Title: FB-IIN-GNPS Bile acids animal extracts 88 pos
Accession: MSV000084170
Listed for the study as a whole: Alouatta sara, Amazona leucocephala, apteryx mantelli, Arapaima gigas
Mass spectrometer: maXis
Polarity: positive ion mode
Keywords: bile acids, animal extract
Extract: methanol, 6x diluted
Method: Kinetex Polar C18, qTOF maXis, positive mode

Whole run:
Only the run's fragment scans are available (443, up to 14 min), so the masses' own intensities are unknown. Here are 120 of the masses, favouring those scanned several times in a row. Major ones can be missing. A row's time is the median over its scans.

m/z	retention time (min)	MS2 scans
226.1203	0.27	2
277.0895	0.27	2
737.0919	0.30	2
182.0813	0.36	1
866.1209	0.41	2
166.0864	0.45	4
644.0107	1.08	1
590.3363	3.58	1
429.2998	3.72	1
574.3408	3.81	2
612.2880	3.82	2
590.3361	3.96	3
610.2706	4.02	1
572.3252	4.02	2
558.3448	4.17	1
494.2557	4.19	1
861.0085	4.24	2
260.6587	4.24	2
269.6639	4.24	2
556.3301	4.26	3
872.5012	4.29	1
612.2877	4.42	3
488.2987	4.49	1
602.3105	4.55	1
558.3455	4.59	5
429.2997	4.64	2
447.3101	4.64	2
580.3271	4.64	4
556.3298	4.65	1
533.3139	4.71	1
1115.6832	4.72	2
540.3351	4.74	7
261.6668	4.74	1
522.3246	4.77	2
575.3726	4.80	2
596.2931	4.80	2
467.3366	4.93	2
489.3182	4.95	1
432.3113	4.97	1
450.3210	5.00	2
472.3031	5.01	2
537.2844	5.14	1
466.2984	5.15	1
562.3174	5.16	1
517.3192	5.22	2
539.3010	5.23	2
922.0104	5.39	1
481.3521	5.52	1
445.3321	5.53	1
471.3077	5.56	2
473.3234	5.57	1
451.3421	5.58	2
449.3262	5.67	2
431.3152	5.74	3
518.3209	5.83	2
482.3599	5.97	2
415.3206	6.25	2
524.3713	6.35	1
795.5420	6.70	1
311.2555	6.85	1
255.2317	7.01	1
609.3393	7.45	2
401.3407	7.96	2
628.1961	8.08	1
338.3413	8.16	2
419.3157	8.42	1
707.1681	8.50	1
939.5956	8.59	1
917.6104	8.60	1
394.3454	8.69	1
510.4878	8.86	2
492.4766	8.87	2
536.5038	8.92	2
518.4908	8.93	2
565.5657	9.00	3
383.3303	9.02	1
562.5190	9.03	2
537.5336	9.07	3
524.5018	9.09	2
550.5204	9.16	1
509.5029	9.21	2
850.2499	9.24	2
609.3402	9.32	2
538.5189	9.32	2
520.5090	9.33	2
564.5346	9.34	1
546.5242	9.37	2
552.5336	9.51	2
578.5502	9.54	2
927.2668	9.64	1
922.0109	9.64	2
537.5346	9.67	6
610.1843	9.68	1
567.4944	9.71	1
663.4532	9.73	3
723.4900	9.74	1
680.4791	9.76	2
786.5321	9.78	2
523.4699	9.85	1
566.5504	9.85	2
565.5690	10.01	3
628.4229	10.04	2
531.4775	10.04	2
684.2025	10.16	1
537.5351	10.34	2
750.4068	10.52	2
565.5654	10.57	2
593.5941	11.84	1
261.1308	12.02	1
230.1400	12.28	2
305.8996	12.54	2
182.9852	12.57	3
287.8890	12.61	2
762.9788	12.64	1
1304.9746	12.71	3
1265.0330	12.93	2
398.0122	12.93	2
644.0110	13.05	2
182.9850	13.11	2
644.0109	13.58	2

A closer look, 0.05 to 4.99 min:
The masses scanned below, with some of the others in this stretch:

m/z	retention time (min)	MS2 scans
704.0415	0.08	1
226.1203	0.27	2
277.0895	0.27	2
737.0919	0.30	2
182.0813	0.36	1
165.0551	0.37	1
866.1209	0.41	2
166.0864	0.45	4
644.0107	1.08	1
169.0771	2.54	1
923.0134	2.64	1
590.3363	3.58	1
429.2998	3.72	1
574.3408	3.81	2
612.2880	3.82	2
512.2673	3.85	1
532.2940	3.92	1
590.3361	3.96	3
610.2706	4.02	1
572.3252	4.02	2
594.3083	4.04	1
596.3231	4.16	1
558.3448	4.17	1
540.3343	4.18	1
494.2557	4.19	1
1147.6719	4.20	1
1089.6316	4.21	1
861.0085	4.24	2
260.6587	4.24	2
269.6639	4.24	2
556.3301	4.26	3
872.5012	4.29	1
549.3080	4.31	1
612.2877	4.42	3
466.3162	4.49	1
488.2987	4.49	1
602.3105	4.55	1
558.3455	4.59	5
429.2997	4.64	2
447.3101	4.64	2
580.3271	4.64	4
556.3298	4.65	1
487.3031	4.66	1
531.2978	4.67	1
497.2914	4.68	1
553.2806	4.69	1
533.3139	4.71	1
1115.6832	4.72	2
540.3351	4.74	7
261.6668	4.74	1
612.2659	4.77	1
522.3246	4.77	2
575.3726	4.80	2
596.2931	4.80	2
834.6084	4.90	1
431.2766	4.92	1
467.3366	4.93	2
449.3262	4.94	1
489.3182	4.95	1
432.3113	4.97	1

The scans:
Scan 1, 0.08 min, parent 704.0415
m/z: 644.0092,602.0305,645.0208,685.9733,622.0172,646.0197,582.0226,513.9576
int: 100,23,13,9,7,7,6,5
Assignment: Formula candidates: C19H22ClF3N3O20+, score 0.88. The first would be C19H21ClF3N3O20 as [M+H]+. Assuming C19H22ClF3N3O20+: fragment formulas: 646.0197 C16H19ClF2N3O20+, 644.0092 C18H18ClF3NO19+, 622.0172 C18H16ClF3N3O16+, 513.9576 C11H8ClF3N3O15+.

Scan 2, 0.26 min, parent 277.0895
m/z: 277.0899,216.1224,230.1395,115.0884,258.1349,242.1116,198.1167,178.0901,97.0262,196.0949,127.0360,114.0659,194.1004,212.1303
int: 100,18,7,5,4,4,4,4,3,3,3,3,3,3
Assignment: Neutral losses: C6H12O6 to 97.0262. Fragments with one fitting formula: 114.0659 C4H8N3O+.

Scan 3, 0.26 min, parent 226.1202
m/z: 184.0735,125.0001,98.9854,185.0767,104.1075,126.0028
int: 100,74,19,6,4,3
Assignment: Composition C8H21NO4P+; not identified further. Confidence 0.93.

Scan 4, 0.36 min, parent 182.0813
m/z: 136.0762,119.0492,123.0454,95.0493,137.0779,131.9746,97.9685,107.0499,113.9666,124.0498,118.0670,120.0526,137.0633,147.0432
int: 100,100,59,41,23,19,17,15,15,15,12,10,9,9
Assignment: Neutral losses: CH2O2 to 136.0762, C2H5NO2 to 107.0499. Likely formula C9H11NO3 ([M+H]+, ion C9H12NO3+). A better scan would help confirm this. Confidence 0.71.
Structure candidates for C9H11NO3 [M+H]+, most likely first:
- Tyrosine, NC(Cc1ccc(O)cc1)C(=O)O: 0.11
- o-Tyrosine, NC(Cc1ccccc1O)C(=O)O: 0.04
- 3-Hydroxyphenylalanine, NC(Cc1cccc(O)c1)C(=O)O: 0.04
- none of these: 0.81

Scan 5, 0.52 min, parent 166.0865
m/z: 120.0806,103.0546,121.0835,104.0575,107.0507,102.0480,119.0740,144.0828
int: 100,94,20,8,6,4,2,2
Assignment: Fragment formulas: 120.0806 C8H10N+, 103.0546 C8H7+. Best structure, with high confidence: Phenylalanine, NC(Cc1ccccc1)C(=O)O (C9H11NO2, [M+H]+). Confidence 0.92. Likely class: Carboxylic acids and derivatives.
Structure candidates for C9H11NO2 [M+H]+, most likely first:
- Phenylalanine, NC(Cc1ccccc1)C(=O)O: 0.92
- none of these: 0.08

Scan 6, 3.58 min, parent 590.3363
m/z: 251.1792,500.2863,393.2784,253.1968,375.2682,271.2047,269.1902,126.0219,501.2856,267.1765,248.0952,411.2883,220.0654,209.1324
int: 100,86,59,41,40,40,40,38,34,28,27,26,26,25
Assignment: Tentative composition C29H52NO9S+. Confidence 0.56.

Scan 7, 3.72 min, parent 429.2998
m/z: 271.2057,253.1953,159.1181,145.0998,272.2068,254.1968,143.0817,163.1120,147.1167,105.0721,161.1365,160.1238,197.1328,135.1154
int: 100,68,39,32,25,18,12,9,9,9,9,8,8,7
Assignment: Composition C27H41O4+; not identified further. Confidence 0.99.

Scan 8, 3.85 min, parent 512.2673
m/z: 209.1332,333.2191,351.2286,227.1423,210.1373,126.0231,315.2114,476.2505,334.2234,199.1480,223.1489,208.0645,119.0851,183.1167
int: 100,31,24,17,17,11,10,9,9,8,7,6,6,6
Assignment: Composition C26H42NO7S+; not identified further. Confidence 0.99. Likely class: Steroids and steroid derivatives.

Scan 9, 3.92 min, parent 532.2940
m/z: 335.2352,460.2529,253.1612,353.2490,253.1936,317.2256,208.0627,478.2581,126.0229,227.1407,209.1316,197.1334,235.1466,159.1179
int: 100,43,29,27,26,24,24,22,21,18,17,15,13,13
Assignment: Likely formula C26H45NO8S ([M+H]+, ion C26H46NO8S+).

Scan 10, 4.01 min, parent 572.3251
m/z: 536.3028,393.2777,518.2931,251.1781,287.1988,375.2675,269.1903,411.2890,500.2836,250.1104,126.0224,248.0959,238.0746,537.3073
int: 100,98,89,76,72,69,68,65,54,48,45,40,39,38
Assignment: Composition C29H50NO8S+; not identified further. Confidence 0.97. Likely class: Steroids and steroid derivatives.

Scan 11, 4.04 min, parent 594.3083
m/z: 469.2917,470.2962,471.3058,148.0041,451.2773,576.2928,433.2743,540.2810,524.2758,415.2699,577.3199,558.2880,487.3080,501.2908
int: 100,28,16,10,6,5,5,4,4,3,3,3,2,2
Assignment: Likely formula C29H49NO8S ([M+Na]+, ion C29H49NNaO8S+). Confidence 0.94. Likely class: Steroids and steroid derivatives.

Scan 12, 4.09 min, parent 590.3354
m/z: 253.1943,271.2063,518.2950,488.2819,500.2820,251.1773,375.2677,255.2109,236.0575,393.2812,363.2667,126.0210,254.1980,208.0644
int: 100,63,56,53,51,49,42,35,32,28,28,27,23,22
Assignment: Likely formula C29H51NO9S ([M+H]+, ion C29H52NO9S+). Confidence 0.96. Likely class: Steroids and steroid derivatives.

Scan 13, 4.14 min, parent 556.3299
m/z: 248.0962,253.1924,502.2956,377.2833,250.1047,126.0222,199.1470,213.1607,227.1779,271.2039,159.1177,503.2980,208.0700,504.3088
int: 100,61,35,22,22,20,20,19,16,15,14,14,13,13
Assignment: Peaks explained: 377.2833 C27H37O+, 159.1177 C12H15+, 126.0222 C2H8NO3S+. Likely formula C29H49NO7S ([M+H]+, ion C29H50NO7S+).

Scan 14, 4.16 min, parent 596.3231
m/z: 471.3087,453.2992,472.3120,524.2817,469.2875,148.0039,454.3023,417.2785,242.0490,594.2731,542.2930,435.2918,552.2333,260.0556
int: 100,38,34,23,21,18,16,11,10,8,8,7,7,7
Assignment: Tentatively CC(CCC(O)C(C)C(=O)NCCS(=O)(=O)O)C1CCC2C3C(O)CC4CC(O)CCC4(C)C3CC(O)C12C or a related isomer (C29H51NO8S, [M+Na]+). Confidence 0.68. Likely class: Steroids and steroid derivatives.

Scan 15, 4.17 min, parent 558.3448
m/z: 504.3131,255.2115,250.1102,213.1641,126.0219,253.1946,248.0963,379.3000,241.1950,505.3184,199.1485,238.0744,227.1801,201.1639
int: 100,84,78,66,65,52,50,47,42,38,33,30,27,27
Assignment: Neutral losses: 3 H2O to 504.3131. Assigned product ions: 504.3131 C29H46NO4S+, 255.2115 C19H27+. Tentatively CC(CCCC(C)C1CCC2C3C(O)CC4CC(O)CCC4(C)C3CC(O)C12C)C(=O)NCCS(=O)(=O)O or a related isomer (C29H51NO7S, [M+H]+). Confidence 0.51. Likely class: Steroids and steroid derivatives.
Structure candidates for C29H51NO7S [M+H]+, most likely first:
- CC(CCCC(C)C1CCC2C3C(O)CC4CC(O)CCC4(C)C3CC(O)C12C)C(=O)NCCS(=O)(=O)O: 0.27
- CC(CCCC(C)C1C(O)CC2C3C(O)CC4CC(O)CCC4(C)C3CCC21C)C(=O)NCCS(=O)(=O)O (in silico): 0.06
- CC(CCCC(C)C1CCC2C3C(O)CC4CC(O)CC(O)C4(C)C3CCC12C)C(=O)NCCS(=O)(=O)O: 0.05
- none of these: 0.62

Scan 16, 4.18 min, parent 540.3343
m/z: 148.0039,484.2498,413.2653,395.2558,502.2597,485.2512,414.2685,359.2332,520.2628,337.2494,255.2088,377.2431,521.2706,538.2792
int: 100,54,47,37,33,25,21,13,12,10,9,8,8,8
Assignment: Composition C29H50NO6S+; not identified further. Another ion of the same compound would help confirm this.

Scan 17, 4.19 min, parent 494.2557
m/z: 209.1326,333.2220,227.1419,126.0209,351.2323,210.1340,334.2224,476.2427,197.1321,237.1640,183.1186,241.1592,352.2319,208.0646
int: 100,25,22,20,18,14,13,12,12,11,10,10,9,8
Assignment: Composition C26H40NO6S+; not identified further. Confidence 0.97. Likely class: Steroids and steroid derivatives.
Structure candidates, most likely first:
- CC(CCC(=O)NCCS(=O)(=O)O)C1CCC2C3C(O)CC4=CC(=O)CCC4(C)C3CC(O)C12C as [M+H-H2O]+ (in silico): 0.12
- CC(CCC(=O)NCCS(=O)(=O)O)C1CCC2C3C=CC4=CC(=O)CCC4(C)C3CC(O)C12C as [M+H]+ (in silico): 0.09
- none of these: 0.79

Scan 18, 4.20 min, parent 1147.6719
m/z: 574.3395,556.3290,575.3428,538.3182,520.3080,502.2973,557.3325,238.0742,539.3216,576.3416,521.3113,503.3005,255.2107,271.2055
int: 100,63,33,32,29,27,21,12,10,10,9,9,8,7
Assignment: Elutes with scan 14, and together they fit one molecule, C29H51NO8S, as [M+Na]+ there and [2M+H]+ here. The ion is then C58H103N2O16S2+.

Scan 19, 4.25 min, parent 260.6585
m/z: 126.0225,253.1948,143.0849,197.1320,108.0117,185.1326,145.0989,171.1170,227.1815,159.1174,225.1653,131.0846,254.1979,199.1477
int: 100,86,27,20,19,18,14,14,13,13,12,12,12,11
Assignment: Not annotated.

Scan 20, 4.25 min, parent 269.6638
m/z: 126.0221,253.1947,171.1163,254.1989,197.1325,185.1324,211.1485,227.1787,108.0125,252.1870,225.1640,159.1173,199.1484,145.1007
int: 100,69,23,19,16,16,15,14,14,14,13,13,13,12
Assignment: No annotation.

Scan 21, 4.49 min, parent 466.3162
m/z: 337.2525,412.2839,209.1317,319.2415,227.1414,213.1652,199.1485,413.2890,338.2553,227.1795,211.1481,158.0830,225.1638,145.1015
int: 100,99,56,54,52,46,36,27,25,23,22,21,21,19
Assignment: [M+H]+, C26H43NO6, CC(CCC(=O)NCC(=O)O)C1CCC2C3C(O)CC4CC(O)CCC4(C)C3CC(O)C12C, glycocholic acid [level 2]. Belongs to Lipids and lipid-like molecules / Steroids and steroid derivatives.

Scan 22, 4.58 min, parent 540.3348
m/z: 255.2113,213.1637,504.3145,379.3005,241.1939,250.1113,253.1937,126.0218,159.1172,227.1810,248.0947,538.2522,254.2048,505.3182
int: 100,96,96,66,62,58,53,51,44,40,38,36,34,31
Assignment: Composition C29H50NO6S+; not identified further. Confidence 0.93. Likely class: Steroids and steroid derivatives.

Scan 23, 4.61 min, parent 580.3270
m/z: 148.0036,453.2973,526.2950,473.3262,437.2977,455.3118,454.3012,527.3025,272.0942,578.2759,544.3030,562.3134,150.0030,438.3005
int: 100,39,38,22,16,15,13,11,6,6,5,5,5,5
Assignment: Neutral losses: 3 H2O to 526.2950. Likely formula C29H51NO7S ([M+Na]+, ion C29H51NNaO7S+). A better scan would help confirm this. Confidence 0.77.
Structure candidates for C29H51NO7S [M+Na]+, most likely first:
- CC(CCCC(C)C1CCC2C3C(O)CC4CC(O)CCC4(C)C3CC(O)C12C)C(=O)NCCS(=O)(=O)O: 0.16
- CC(CCCC(C)C1CCC2C3C(O)CC4CC(O)CC(O)C4(C)C3CCC12C)C(=O)NCCS(=O)(=O)O: 0.03
- none of these: 0.81

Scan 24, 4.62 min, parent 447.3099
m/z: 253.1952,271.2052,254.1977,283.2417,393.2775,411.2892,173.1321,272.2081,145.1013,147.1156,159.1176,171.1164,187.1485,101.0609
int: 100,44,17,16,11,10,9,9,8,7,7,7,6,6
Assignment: Fragment formulas: 411.2892 C27H39O3+, 393.2775 C27H37O2+, 283.2417 C21H31+, 271.2052 C19H27O+, 253.1952 C19H25+, 173.1321 C13H17+. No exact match. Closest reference: Anhydroscymnol, CC(CCC1OCC1CO)C1CCC2C3C(O)CC4CC(O)CCC4(C)C3CC(O)C12C ([M+H-H2O]+ 433.3312), shifted by +13.9793 (+O -H2). That gives C27H43O5+. The scaffold is a hypothesis.

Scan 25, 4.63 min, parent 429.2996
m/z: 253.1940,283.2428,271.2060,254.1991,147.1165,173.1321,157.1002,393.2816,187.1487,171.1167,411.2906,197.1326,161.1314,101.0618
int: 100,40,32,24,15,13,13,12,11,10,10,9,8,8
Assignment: Neutral losses: C6H10O4 to 283.2428. Composition C27H41O4+; not identified further.

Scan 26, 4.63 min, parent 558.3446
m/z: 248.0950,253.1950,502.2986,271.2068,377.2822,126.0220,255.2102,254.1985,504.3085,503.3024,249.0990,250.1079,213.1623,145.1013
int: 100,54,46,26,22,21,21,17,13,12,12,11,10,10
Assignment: Comes out with scan 23, and together they fit one molecule, C29H51NO7S, as [M+Na]+ there and [M+H]+ here. The ion is then C29H52NO7S+.
Structure candidates for C29H51NO7S [M+H]+, most likely first:
- CC(CCCC(C)C1CCC2C3C(O)CC4CC(O)CCC4(C)C3CC(O)C12C)C(=O)NCCS(=O)(=O)O: 0.06
- CC(CCCC(C)C1CCC2C3C(O)CC4CC(O)CC(O)C4(C)C3CCC12C)C(=O)NCCS(=O)(=O)O: 0.04
- none of these: 0.90

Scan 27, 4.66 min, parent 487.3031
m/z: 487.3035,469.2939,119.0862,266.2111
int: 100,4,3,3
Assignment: Neutral losses: H2O to 469.2939. Assigned ions: 469.2939 C27H42NaO5+, 119.0862 C9H11+. Tentative composition C27H44NaO6+. Confidence 0.66. Likely class: Steroids and steroid derivatives.

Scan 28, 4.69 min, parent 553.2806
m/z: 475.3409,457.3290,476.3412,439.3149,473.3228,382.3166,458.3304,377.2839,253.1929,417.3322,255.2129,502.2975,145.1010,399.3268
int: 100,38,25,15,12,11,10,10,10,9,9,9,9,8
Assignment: Likely formula C27H46O8S ([M+Na]+, ion C27H46NaO8S+). Some main peaks are unassigned, so the spectrum may be mixed.

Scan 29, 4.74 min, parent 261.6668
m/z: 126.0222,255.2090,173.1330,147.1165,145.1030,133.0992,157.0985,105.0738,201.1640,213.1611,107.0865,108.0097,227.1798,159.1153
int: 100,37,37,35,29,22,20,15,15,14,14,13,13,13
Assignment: Not annotated.

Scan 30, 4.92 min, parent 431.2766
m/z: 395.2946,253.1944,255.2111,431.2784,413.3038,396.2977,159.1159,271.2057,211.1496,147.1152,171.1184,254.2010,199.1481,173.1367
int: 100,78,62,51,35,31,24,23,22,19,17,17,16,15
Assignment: Tentative composition C24H40NaO5+.

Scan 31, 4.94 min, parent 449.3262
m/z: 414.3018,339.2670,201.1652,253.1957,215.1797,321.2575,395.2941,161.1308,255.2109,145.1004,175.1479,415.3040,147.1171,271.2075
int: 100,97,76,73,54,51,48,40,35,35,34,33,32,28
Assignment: Neutral losses: 3 H2O to 395.2941. Assigned ions: 395.2941 C27H39O2+, 321.2575 C24H33+, 255.2109 C19H27+, 215.1797 C16H23+, 175.1479 C13H19+, 145.1004 C11H13+. Composition C27H45O5+; not identified further.

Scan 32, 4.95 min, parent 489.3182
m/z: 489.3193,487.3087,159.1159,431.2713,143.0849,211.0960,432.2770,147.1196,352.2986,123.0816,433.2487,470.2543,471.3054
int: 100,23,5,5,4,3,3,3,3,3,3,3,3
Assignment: Fragments: 159.1159 C12H15+, 143.0849 C11H11+. Tentative composition C27H46NaO6+.

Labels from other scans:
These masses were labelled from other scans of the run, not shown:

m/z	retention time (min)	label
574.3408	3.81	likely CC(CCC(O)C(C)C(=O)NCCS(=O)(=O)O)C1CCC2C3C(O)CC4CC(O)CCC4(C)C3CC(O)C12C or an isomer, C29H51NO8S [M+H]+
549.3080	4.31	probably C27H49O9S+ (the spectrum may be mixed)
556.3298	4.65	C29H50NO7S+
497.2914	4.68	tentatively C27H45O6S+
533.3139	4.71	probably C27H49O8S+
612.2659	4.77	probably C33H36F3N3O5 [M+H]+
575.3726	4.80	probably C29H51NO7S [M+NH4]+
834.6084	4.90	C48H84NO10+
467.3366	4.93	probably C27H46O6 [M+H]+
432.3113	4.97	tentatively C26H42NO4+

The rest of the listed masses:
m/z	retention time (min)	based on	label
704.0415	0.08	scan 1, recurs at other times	not assigned (perhaps background, or a peak's tail)
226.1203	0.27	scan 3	C8H21NO4P+
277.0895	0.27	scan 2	not assigned
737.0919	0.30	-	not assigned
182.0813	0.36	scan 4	probably C9H11NO3 [M+H]+
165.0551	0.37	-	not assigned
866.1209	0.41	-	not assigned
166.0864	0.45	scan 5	Phenylalanine, C9H11NO2 [M+H]+
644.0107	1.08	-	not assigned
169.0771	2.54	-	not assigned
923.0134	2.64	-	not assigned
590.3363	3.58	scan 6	tentatively C29H52NO9S+
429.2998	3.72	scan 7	C27H41O4+
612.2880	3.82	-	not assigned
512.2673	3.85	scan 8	C26H42NO7S+
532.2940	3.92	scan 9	probably C26H45NO8S [M+H]+
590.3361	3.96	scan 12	probably C29H51NO9S [M+H]+
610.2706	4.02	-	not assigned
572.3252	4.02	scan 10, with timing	probably [M+H]+ of the molecule that gives 594.3083 (C29H49NO8S)
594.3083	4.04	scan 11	probably C29H49NO8S [M+Na]+
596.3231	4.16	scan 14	tentatively CC(CCC(O)C(C)C(=O)NCCS(=O)(=O)O)C1CCC2C3C(O)CC4CC(O)CCC4(C)C3CC(O)C12C or an isomer, C29H51NO8S [M+Na]+
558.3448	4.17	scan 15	tentatively CC(CCCC(C)C1CCC2C3C(O)CC4CC(O)CCC4(C)C3CC(O)C12C)C(=O)NCCS(=O)(=O)O or an isomer, C29H51NO7S [M+H]+
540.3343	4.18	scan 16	probably C29H50NO6S+
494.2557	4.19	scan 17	C26H40NO6S+
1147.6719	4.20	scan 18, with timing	probably [2M+H]+ of the molecule that gives 596.3231 (C29H51NO8S)
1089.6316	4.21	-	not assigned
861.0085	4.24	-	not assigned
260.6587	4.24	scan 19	not assigned
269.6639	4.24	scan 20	not assigned
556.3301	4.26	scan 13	probably C29H49NO7S [M+H]+
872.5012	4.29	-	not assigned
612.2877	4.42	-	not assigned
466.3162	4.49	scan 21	putatively glycocholic acid, C26H43NO6 [M+H]+
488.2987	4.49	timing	probably [M+Na]+ of the molecule that gives 466.3162 (putatively glycocholic acid)
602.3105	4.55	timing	probably [M+2Na-H]+ of the molecule that gives 558.3455 (C29H51NO7S)
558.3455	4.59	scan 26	probably C29H51NO7S [M+H]+
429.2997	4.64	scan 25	probably C27H41O4+
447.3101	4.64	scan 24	C27H43O5+
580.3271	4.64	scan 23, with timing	probably [M+Na]+ of the molecule that gives 558.3455 (C29H51NO7S)
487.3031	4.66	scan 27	tentatively C27H44NaO6+
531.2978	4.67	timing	probably [M+H]+ of the molecule that gives 553.2806 (C27H46O8S)
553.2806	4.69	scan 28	probably C27H46O8S [M+Na]+ (the spectrum may be mixed)
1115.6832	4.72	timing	probably [2M+H]+ of the molecule that gives 575.3726 (C29H51NO7S)
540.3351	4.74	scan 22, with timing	probably [M+H-H2O]+ of the molecule that gives 575.3726 (C29H51NO7S)
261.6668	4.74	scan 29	not assigned
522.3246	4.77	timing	probably [M+H-2H2O]+ of the molecule that gives 575.3726 (C29H51NO7S)
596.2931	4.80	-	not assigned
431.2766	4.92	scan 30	tentatively C24H40NaO5+
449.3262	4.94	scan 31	probably C27H45O5+
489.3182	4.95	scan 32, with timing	probably [M+Na]+ of the molecule that gives 467.3366 (C27H46O6)

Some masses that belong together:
- At 4.04 min, 2 masses probably come from one molecule, C29H49NO8S: 594.3083 [M+Na]+ and 572.3252 [M+H]+.
- At 4.16 min, 2 masses probably come from one molecule, tentatively CC(CCC(O)C(C)C(=O)NCCS(=O)(=O)O)C1CCC2C3C(O)CC4CC(O)CCC4(C)C3CC(O)C12C or an isomer (C29H51NO8S): 596.3231 [M+Na]+ and 1147.6719 [2M+H]+.
- At 4.49 min, 2 masses probably come from one molecule, putatively glycocholic acid (C26H43NO6): 466.3162 [M+H]+ and 488.2987 [M+Na]+.
- At 4.59 min, 3 masses probably come from one molecule, C29H51NO7S: 558.3455 [M+H]+, 580.3271 [M+Na]+ and 602.3105 [M+2Na-H]+.
- At 4.69 min, 2 masses probably come from one molecule, C27H46O8S: 553.2806 [M+Na]+ and 531.2978 [M+H]+.
- At 4.80 min, 4 masses probably come from one molecule, C29H51NO7S: 575.3726 [M+NH4]+, 540.3351 [M+H-H2O]+, 522.3246 [M+H-2H2O]+ and 1115.6832 [2M+H]+.
- At 4.93 min, 2 masses probably come from one molecule, C27H46O6: 467.3366 [M+H]+ and 489.3182 [M+Na]+.